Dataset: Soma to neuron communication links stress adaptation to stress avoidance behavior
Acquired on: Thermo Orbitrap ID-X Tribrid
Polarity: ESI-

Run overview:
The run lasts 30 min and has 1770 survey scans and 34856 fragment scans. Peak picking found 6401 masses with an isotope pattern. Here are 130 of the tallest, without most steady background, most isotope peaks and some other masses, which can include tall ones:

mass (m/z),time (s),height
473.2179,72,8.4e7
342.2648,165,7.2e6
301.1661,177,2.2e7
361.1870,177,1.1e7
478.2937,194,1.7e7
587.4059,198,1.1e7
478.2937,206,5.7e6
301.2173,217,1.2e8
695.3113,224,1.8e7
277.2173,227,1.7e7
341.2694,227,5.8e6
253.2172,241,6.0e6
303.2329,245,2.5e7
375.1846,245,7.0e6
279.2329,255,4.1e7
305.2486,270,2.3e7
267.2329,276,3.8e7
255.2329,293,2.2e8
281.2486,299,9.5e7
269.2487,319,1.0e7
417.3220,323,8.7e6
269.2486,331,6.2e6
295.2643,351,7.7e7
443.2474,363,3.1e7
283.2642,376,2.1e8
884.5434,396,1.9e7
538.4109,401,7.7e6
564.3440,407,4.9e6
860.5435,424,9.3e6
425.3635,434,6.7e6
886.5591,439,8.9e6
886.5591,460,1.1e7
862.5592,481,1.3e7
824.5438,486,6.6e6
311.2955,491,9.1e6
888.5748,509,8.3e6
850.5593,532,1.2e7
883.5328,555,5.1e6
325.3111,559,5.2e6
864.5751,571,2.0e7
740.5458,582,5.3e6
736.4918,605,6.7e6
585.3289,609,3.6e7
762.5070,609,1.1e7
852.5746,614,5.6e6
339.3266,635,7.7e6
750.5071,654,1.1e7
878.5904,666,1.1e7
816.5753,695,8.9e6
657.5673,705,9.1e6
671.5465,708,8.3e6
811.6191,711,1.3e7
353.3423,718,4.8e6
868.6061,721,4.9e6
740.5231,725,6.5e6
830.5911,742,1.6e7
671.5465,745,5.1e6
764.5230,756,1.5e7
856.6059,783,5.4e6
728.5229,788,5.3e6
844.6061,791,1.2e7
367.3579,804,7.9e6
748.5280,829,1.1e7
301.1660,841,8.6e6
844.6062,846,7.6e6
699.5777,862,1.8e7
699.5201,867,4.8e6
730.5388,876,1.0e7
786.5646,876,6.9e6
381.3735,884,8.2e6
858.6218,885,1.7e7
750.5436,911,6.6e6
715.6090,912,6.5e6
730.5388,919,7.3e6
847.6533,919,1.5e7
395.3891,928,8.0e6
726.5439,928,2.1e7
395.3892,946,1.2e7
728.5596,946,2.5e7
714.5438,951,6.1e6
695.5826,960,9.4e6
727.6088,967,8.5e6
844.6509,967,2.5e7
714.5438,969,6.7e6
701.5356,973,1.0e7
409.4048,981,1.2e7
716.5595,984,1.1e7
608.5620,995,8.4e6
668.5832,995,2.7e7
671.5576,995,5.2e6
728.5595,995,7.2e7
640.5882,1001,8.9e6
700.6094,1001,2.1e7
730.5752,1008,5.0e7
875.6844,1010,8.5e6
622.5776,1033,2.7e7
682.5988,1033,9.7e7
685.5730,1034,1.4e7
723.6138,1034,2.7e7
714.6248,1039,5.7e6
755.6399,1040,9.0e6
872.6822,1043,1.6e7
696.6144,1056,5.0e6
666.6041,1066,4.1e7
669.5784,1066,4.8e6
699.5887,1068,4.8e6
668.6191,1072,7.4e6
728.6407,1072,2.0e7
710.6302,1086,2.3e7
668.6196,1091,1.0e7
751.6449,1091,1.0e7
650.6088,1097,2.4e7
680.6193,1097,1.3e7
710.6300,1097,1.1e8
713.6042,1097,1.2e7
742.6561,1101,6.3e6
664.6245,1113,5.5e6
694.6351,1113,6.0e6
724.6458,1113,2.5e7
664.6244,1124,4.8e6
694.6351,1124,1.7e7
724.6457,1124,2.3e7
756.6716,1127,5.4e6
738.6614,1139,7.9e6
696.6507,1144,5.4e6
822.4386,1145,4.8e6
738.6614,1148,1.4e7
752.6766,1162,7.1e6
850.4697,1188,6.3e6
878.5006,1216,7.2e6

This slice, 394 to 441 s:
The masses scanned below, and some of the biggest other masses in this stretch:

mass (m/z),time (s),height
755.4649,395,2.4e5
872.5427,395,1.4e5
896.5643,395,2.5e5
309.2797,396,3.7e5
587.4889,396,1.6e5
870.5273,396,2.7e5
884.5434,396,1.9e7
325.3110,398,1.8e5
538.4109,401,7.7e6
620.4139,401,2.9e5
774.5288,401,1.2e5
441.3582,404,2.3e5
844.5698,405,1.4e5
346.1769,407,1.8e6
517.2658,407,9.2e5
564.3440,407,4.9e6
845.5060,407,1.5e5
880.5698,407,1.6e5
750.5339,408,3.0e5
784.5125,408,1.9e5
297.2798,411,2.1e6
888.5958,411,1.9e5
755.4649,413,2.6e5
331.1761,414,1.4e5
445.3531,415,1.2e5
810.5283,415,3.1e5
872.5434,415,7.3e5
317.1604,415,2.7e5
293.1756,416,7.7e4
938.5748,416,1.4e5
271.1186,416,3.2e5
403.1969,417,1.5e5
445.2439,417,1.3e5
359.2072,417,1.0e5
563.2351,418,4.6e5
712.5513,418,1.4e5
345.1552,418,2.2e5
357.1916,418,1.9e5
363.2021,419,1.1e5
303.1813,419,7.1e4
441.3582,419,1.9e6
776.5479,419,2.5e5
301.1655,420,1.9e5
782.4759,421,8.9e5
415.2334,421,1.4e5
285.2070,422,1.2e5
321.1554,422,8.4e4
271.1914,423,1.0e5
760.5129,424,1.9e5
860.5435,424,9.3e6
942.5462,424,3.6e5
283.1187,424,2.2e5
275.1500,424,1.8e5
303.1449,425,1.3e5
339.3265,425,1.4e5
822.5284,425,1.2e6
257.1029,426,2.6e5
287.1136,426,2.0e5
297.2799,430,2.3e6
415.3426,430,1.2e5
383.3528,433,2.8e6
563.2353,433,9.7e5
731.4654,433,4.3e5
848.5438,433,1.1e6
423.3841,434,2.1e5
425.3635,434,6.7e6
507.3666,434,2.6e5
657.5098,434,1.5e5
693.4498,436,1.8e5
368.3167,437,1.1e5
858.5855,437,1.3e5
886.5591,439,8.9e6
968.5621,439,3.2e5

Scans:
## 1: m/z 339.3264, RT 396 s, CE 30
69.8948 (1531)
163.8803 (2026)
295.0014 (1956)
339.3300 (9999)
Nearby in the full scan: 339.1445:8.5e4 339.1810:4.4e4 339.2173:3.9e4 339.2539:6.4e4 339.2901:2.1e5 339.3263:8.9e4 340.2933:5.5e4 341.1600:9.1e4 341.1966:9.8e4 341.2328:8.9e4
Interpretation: Tentative composition C22H43O2-. This scan alone may not settle the call. The spectrum may be mixed.

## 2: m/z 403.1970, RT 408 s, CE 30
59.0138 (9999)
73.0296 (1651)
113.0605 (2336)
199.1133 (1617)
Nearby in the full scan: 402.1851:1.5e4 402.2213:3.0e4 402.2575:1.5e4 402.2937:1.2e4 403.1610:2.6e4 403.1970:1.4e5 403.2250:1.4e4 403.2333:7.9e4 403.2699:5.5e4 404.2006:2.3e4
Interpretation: Composition C19H31O9-; not identified further. Estimated probability 0.94.
Fragment ions: m/z 199.1133 C14H15O-; m/z 113.0605 C6H9O2-; m/z 73.0296 C3H5O2-; m/z 59.0138 C2H3O2-

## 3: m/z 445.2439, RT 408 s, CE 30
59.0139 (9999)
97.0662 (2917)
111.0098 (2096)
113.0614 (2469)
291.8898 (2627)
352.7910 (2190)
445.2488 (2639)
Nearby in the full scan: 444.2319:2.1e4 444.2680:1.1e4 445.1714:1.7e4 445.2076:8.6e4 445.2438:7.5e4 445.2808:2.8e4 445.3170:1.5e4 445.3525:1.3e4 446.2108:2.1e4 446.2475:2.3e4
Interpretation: Composition C22H37O9-; not identified further. Estimated probability 0.91.
Fragment ions: m/z 445.2488 C22H37O9- (precursor); m/z 113.0614 C6H9O2-; m/z 97.0662 C6H9O-; m/z 59.0139 C2H3O2-

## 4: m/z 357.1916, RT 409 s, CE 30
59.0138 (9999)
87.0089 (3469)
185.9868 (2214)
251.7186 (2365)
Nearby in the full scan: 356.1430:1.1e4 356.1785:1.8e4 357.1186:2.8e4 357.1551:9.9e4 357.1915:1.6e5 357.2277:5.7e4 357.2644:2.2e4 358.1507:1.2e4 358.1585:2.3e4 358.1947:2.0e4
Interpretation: Composition C18H29O7-; not identified further. Estimated probability 0.91.
Fragment ions: m/z 87.0089 C3H3O3-; m/z 59.0138 C2H3O2-

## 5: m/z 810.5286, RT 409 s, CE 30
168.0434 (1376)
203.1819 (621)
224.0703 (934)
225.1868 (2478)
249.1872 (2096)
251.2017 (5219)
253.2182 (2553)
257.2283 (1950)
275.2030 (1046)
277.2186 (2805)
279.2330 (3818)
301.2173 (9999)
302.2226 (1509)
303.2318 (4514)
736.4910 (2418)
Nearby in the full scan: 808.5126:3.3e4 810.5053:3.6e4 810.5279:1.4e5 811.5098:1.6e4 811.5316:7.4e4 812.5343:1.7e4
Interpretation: phosphatidylcholine; PC 34:5; C42H74NO8P; [M+CH3COO]-.
Fragment ions: m/z 736.4910 C41H71NO8P- (loss of C3H6O2); m/z 301.2173 C20H29O2-; m/z 279.2330 C18H31O2-; m/z 257.2283 C19H29-; m/z 253.2182 C16H29O2-; m/z 251.2017 C16H27O2-; m/z 225.1868 C14H25O2-; m/z 224.0703 C7H15NO5P-; m/z 168.0434 C4H11NO4P-

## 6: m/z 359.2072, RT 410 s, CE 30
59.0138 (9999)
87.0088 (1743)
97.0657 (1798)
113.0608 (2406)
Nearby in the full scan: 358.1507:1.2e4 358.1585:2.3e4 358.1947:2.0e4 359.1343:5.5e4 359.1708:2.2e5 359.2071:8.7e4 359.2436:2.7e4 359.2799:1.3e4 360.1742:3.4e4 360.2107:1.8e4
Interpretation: Composition C18H31O7-; not identified further. Estimated probability 0.98.
Fragment ions: m/z 113.0608 C6H9O2-; m/z 97.0657 C6H9O-; m/z 87.0088 C3H3O3-; m/z 59.0138 C2H3O2-

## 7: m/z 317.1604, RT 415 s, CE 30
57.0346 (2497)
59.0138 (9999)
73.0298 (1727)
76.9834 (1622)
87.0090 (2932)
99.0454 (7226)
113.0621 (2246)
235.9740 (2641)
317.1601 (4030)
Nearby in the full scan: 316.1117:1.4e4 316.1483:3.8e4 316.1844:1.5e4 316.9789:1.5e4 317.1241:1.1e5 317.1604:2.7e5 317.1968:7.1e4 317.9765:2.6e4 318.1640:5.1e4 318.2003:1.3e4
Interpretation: Tentative composition C15H25O7-. Estimated probability 0.84.
Fragment ions: m/z 317.1601 C15H25O7- (precursor); m/z 99.0454 C5H7O2-; m/z 87.0090 C3H3O3-; m/z 73.0298 C3H5O2-; m/z 59.0138 C2H3O2-; m/z 57.0346 C3H5O-

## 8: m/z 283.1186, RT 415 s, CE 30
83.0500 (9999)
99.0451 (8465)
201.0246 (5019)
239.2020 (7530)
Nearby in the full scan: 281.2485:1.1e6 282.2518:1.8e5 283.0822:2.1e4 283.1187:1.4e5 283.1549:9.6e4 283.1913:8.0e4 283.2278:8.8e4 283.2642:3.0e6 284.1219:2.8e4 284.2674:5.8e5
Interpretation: Composition C14H19O6-; not identified further. Estimated probability 0.91.
Fragment ions: m/z 99.0451 C5H7O2-; m/z 83.0500 C5H7O-

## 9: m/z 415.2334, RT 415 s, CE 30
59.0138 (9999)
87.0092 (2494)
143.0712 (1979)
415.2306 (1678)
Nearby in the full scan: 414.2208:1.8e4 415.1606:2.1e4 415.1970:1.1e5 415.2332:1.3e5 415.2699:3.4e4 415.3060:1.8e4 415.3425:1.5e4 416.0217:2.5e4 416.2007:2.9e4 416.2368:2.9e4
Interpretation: Composition C21H35O8-; not identified further. Estimated probability 0.98.
Fragment ions: m/z 415.2306 C21H35O8- (precursor); m/z 143.0712 C7H11O3-; m/z 87.0092 C3H3O3-; m/z 59.0138 C2H3O2-

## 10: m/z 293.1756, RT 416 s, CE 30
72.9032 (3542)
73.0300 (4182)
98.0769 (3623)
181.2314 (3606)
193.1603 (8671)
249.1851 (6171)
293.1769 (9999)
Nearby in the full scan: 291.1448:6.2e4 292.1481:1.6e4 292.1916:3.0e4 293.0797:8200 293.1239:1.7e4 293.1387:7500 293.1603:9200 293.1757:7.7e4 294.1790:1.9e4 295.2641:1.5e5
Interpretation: Composition C17H25O4-; not identified further. Estimated probability 0.95.
Fragment ions: m/z 293.1769 C17H25O4- (precursor); m/z 249.1851 C16H25O2- (loss of CO2); m/z 193.1603 C13H21O-; m/z 73.0300 C3H5O2-

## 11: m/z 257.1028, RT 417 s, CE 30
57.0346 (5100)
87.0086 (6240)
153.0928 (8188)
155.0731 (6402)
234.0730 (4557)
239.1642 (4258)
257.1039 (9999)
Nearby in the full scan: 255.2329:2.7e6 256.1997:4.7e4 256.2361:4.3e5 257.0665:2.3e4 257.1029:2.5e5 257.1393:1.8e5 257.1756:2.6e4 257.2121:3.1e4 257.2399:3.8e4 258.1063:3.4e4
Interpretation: Composition C12H17O6-; not identified further. Estimated probability 0.98.
Fragment ions: m/z 257.1039 C12H17O6- (precursor); m/z 153.0928 C9H13O2-; m/z 87.0086 C3H3O3-; m/z 57.0346 C3H5O-

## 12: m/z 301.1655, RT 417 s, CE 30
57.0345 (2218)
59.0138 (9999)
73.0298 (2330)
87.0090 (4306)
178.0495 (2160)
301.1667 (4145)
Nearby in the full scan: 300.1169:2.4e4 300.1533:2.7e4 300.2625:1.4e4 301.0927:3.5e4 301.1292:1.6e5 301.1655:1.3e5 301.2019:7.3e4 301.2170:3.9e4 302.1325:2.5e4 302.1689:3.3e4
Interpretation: Composition C15H25O6-; not identified further. Estimated probability 0.98.
Fragment ions: m/z 301.1667 C15H25O6- (precursor); m/z 87.0090 C3H3O3-; m/z 73.0298 C3H5O2-; m/z 59.0138 C2H3O2-; m/z 57.0345 C3H5O-

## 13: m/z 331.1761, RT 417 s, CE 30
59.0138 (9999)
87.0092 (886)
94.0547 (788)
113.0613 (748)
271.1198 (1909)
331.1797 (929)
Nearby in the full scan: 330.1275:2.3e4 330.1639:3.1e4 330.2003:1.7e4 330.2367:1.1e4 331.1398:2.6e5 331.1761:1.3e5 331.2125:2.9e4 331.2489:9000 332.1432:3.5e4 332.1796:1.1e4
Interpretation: Composition C16H27O7-; not identified further. Estimated probability 0.98.
Fragment ions: m/z 331.1797 C16H27O7- (precursor); m/z 113.0613 C6H9O2-; m/z 87.0092 C3H3O3-; m/z 59.0138 C2H3O2-

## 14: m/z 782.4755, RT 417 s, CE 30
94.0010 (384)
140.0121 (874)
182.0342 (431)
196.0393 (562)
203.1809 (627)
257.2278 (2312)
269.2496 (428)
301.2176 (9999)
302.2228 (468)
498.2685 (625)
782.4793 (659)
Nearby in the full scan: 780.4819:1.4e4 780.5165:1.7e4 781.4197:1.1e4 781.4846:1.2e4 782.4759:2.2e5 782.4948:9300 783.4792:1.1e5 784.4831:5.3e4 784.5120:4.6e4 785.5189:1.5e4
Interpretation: Fragments are those of a phosphatidylethanolamine. Mass fits PE 20:5_20:5, C45H70NO8P, as [M-H]-. Double-bond positions are not determined.
Fragment ions: m/z 782.4793 C45H69NO8P- (precursor); m/z 301.2176 C20H29O2-; m/z 269.2496 C17H33O2-; m/z 257.2278 C19H29-; m/z 203.1809 C15H23-; m/z 140.0121 C2H7NO4P-

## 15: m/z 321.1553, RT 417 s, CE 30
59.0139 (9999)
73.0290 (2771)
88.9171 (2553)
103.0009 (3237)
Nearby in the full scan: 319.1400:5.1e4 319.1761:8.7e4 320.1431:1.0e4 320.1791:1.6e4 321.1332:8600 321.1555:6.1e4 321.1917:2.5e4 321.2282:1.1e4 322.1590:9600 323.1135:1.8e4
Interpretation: Composition C14H25O8-; not identified further. Estimated probability 0.98.
Fragment ions: m/z 73.0290 C3H5O2-; m/z 59.0139 C2H3O2-

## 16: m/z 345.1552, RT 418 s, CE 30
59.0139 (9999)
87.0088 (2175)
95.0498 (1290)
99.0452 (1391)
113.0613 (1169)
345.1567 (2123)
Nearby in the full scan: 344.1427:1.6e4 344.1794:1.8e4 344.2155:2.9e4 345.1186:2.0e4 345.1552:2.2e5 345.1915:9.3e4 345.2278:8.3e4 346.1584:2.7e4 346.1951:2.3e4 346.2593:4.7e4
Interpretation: Composition C16H25O8-; not identified further. Estimated probability 0.98.
Fragment ions: m/z 345.1567 C16H25O8- (precursor); m/z 113.0613 C6H9O2-; m/z 99.0452 C5H7O2-; m/z 95.0498 C6H7O-; m/z 87.0088 C3H3O3-; m/z 59.0139 C2H3O2-

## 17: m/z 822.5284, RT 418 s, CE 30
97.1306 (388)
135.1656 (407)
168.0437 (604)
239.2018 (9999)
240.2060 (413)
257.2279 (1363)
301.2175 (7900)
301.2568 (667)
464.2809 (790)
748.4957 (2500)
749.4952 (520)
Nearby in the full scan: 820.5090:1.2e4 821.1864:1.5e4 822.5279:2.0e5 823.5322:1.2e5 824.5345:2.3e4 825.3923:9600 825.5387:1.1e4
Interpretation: phosphatidylcholine; PC 15:1_20:5; C43H74NO8P; [M+CH3COO]-. Double-bond positions are not determined.
Fragment ions: m/z 301.2175 C20H29O2-; m/z 257.2279 C19H29-; m/z 239.2018 C15H27O2-; m/z 168.0437 C4H11NO4P-

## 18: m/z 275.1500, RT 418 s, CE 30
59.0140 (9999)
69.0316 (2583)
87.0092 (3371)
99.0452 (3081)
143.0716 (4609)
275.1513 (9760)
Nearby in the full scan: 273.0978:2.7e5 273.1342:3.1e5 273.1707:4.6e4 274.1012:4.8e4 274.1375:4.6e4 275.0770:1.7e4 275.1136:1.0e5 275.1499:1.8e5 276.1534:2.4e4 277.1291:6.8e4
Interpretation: Composition C13H23O6-; not identified further. Estimated probability 0.99.
Fragment ions: m/z 275.1513 C13H23O6- (precursor); m/z 143.0716 C7H11O3-; m/z 99.0452 C5H7O2-; m/z 87.0092 C3H3O3-; m/z 59.0140 C2H3O2-

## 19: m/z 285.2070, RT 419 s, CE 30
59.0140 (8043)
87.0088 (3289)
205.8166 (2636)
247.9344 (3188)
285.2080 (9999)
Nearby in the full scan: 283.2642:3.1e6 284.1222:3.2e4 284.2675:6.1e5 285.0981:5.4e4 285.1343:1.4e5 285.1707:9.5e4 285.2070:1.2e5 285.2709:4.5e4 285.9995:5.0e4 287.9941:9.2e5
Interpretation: Composition C16H29O4-; not identified further. Estimated probability 0.97.
Fragment ions: m/z 285.2080 C16H29O4- (precursor); m/z 87.0088 C3H3O3-; m/z 59.0140 C2H3O2-

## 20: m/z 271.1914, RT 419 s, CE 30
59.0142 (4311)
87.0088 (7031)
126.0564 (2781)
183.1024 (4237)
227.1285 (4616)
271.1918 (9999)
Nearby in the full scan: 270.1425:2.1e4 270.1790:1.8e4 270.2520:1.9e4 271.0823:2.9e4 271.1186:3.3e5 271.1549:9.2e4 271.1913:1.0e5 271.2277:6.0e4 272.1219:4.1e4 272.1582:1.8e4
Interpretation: Composition C15H27O4-; not identified further. Estimated probability 0.96.
Fragment ions: m/z 271.1918 C15H27O4- (precursor); m/z 227.1285 C12H19O4- (loss of C3H8); m/z 183.1024 C10H15O3- (loss of C5H12O); m/z 87.0088 C3H3O3-; m/z 59.0142 C2H3O2-

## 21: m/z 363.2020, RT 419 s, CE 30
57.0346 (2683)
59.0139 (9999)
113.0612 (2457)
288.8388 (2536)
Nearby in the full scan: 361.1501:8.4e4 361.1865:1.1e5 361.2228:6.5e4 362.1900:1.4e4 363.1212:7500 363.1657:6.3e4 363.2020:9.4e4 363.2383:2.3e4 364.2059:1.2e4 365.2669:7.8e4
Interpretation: Composition C17H31O8-; not identified further. Estimated probability 0.96.
Fragment ions: m/z 113.0612 C6H9O2-; m/z 59.0139 C2H3O2-; m/z 57.0346 C3H5O-

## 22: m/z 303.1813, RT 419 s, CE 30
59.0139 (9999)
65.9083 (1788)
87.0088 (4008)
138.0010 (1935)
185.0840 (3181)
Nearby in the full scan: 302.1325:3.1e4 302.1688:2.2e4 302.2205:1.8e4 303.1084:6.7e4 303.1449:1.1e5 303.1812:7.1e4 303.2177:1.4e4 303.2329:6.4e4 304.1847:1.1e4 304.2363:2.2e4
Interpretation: Composition C15H27O6-; not identified further. Estimated probability 0.92.
Fragment ions: m/z 87.0088 C3H3O3-; m/z 59.0139 C2H3O2-

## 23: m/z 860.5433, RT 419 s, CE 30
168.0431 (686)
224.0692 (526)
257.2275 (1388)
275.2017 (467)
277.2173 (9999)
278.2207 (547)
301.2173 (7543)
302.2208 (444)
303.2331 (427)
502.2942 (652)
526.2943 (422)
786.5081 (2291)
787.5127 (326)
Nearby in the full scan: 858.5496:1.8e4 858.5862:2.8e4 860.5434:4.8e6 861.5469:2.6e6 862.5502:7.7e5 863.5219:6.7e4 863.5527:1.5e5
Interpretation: phosphatidylcholine; PC 18:3_20:5; C46H76NO8P; [M+CH3COO]-. Double-bond positions are not determined.
Fragment ions: m/z 786.5081 C45H73NO8P- (loss of C3H6O2); m/z 526.2943 C27H45NO7P-; m/z 502.2942 C25H45NO7P-; m/z 303.2331 C20H31O2-; m/z 301.2173 C20H29O2-; m/z 277.2173 C18H29O2-; m/z 275.2017 C18H27O2-; m/z 257.2275 C19H29-; m/z 224.0692 C7H15NO5P-; m/z 168.0431 C4H11NO4P-

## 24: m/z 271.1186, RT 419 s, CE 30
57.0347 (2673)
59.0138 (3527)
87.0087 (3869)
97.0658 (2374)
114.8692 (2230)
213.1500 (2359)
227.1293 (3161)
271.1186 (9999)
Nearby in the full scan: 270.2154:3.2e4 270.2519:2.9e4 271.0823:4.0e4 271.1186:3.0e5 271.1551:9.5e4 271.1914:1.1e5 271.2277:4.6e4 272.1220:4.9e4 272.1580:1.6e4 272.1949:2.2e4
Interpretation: Composition C13H19O6-; not identified further. Estimated probability 0.98.
Fragment ions: m/z 271.1186 C13H19O6- (precursor); m/z 227.1293 C12H19O4- (loss of CO2); m/z 97.0658 C6H9O-; m/z 87.0087 C3H3O3-; m/z 59.0138 C2H3O2-; m/z 57.0347 C3H5O-

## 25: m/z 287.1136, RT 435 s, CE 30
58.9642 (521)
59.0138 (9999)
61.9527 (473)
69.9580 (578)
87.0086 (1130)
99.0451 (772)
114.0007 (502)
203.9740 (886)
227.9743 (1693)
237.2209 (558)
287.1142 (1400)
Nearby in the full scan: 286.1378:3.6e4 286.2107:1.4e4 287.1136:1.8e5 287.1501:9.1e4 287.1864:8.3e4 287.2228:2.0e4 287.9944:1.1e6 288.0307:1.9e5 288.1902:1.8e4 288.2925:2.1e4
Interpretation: Tentative composition C13H19O7-. Estimated probability 0.56. The spectrum may be mixed.
Fragment ions: m/z 287.1142 C13H19O7- (precursor); m/z 99.0451 C5H7O2-; m/z 87.0086 C3H3O3-; m/z 59.0138 C2H3O2-

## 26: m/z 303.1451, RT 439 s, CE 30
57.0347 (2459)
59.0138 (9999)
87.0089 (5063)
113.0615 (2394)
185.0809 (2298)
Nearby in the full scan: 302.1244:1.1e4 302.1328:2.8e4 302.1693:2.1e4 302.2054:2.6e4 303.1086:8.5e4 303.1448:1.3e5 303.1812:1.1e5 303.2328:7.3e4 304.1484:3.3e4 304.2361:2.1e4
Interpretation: Tentative composition C14H23O7-. Estimated probability 0.62. The spectrum may be mixed.
Fragment ions: m/z 113.0615 C6H9O2-; m/z 87.0089 C3H3O3-; m/z 59.0138 C2H3O2-; m/z 57.0347 C3H5O-

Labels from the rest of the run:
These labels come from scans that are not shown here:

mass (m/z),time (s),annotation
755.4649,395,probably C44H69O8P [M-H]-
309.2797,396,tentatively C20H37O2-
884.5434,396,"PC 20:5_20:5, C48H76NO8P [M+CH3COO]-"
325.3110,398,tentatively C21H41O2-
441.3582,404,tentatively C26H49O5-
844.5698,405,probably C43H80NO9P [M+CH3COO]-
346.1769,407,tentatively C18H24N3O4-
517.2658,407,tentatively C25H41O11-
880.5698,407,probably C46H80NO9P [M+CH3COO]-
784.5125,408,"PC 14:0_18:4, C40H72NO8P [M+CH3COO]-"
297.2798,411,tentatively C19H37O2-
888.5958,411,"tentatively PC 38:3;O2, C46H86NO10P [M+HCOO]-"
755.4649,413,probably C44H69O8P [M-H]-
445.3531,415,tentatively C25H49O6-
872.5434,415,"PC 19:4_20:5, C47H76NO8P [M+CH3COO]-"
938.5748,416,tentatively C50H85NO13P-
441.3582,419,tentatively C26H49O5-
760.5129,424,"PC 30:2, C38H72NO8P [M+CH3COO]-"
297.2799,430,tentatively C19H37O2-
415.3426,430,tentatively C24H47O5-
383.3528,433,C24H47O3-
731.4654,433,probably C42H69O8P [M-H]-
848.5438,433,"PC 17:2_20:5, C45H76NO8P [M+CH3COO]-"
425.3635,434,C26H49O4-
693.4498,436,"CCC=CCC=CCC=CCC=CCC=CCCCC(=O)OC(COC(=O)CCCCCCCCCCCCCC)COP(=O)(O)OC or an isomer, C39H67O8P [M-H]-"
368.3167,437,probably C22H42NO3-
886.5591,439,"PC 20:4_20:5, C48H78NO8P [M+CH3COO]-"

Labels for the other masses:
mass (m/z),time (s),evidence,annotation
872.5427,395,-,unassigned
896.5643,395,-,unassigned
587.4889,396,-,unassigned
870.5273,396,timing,probably [M+HCOO]- of the molecule that gives 884.5434 (PC 20:5_20:5)
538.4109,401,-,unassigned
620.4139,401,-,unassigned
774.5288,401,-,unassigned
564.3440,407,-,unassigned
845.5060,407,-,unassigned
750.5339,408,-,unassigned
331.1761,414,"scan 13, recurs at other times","C16H27O7- (perhaps background, or a peak's tail)"
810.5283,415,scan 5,"PC 34:5, C42H74NO8P [M+CH3COO]-"
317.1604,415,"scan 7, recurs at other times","tentatively C15H25O7- (perhaps background, or a peak's tail)"
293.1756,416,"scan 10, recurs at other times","C17H25O4- (perhaps background, or a peak's tail)"
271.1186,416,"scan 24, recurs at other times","C13H19O6- (perhaps background, or a peak's tail)"
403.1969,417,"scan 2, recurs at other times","C19H31O9- (perhaps background, or a peak's tail)"
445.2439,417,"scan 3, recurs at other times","C22H37O9- (perhaps background, or a peak's tail)"
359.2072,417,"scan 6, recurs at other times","C18H31O7- (perhaps background, or a peak's tail)"
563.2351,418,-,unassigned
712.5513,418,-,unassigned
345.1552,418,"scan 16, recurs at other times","C16H25O8- (perhaps background, or a peak's tail)"
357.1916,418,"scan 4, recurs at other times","C18H29O7- (perhaps background, or a peak's tail)"
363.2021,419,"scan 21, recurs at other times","C17H31O8- (perhaps background, or a peak's tail)"
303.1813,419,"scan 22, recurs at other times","C15H27O6- (perhaps background, or a peak's tail)"
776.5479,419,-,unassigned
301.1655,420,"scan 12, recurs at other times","C15H25O6- (perhaps background, or a peak's tail)"
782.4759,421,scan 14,"PE 20:5_20:5, C45H70NO8P [M-H]-"
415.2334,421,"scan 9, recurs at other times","C21H35O8- (perhaps background, or a peak's tail)"
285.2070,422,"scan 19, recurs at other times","C16H29O4- (perhaps background, or a peak's tail)"
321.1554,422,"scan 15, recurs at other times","C14H25O8- (perhaps background, or a peak's tail)"
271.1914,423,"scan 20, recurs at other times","C15H27O4- (perhaps background, or a peak's tail)"
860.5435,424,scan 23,"PC 18:3_20:5, C46H76NO8P [M+CH3COO]-"
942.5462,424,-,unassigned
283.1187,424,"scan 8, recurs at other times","C14H19O6- (perhaps background, or a peak's tail)"
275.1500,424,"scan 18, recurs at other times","C13H23O6- (perhaps background, or a peak's tail)"
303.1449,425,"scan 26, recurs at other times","tentatively C14H23O7- (the spectrum may be mixed) (perhaps background, or a peak's tail)"
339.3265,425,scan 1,tentatively C22H43O2- (the spectrum may be mixed)
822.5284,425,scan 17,"PC 15:1_20:5, C43H74NO8P [M+CH3COO]-"
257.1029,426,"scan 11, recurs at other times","C12H17O6- (perhaps background, or a peak's tail)"
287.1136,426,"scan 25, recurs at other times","tentatively C13H19O7- (the spectrum may be mixed) (perhaps background, or a peak's tail)"
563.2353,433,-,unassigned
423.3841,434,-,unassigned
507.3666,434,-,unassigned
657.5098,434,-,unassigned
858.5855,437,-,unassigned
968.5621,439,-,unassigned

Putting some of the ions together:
- At 396 s, 2 masses probably come from one molecule, PC 20:5_20:5 (C48H76NO8P): 884.5434 [M+CH3COO]- and 870.5273 [M+HCOO]-.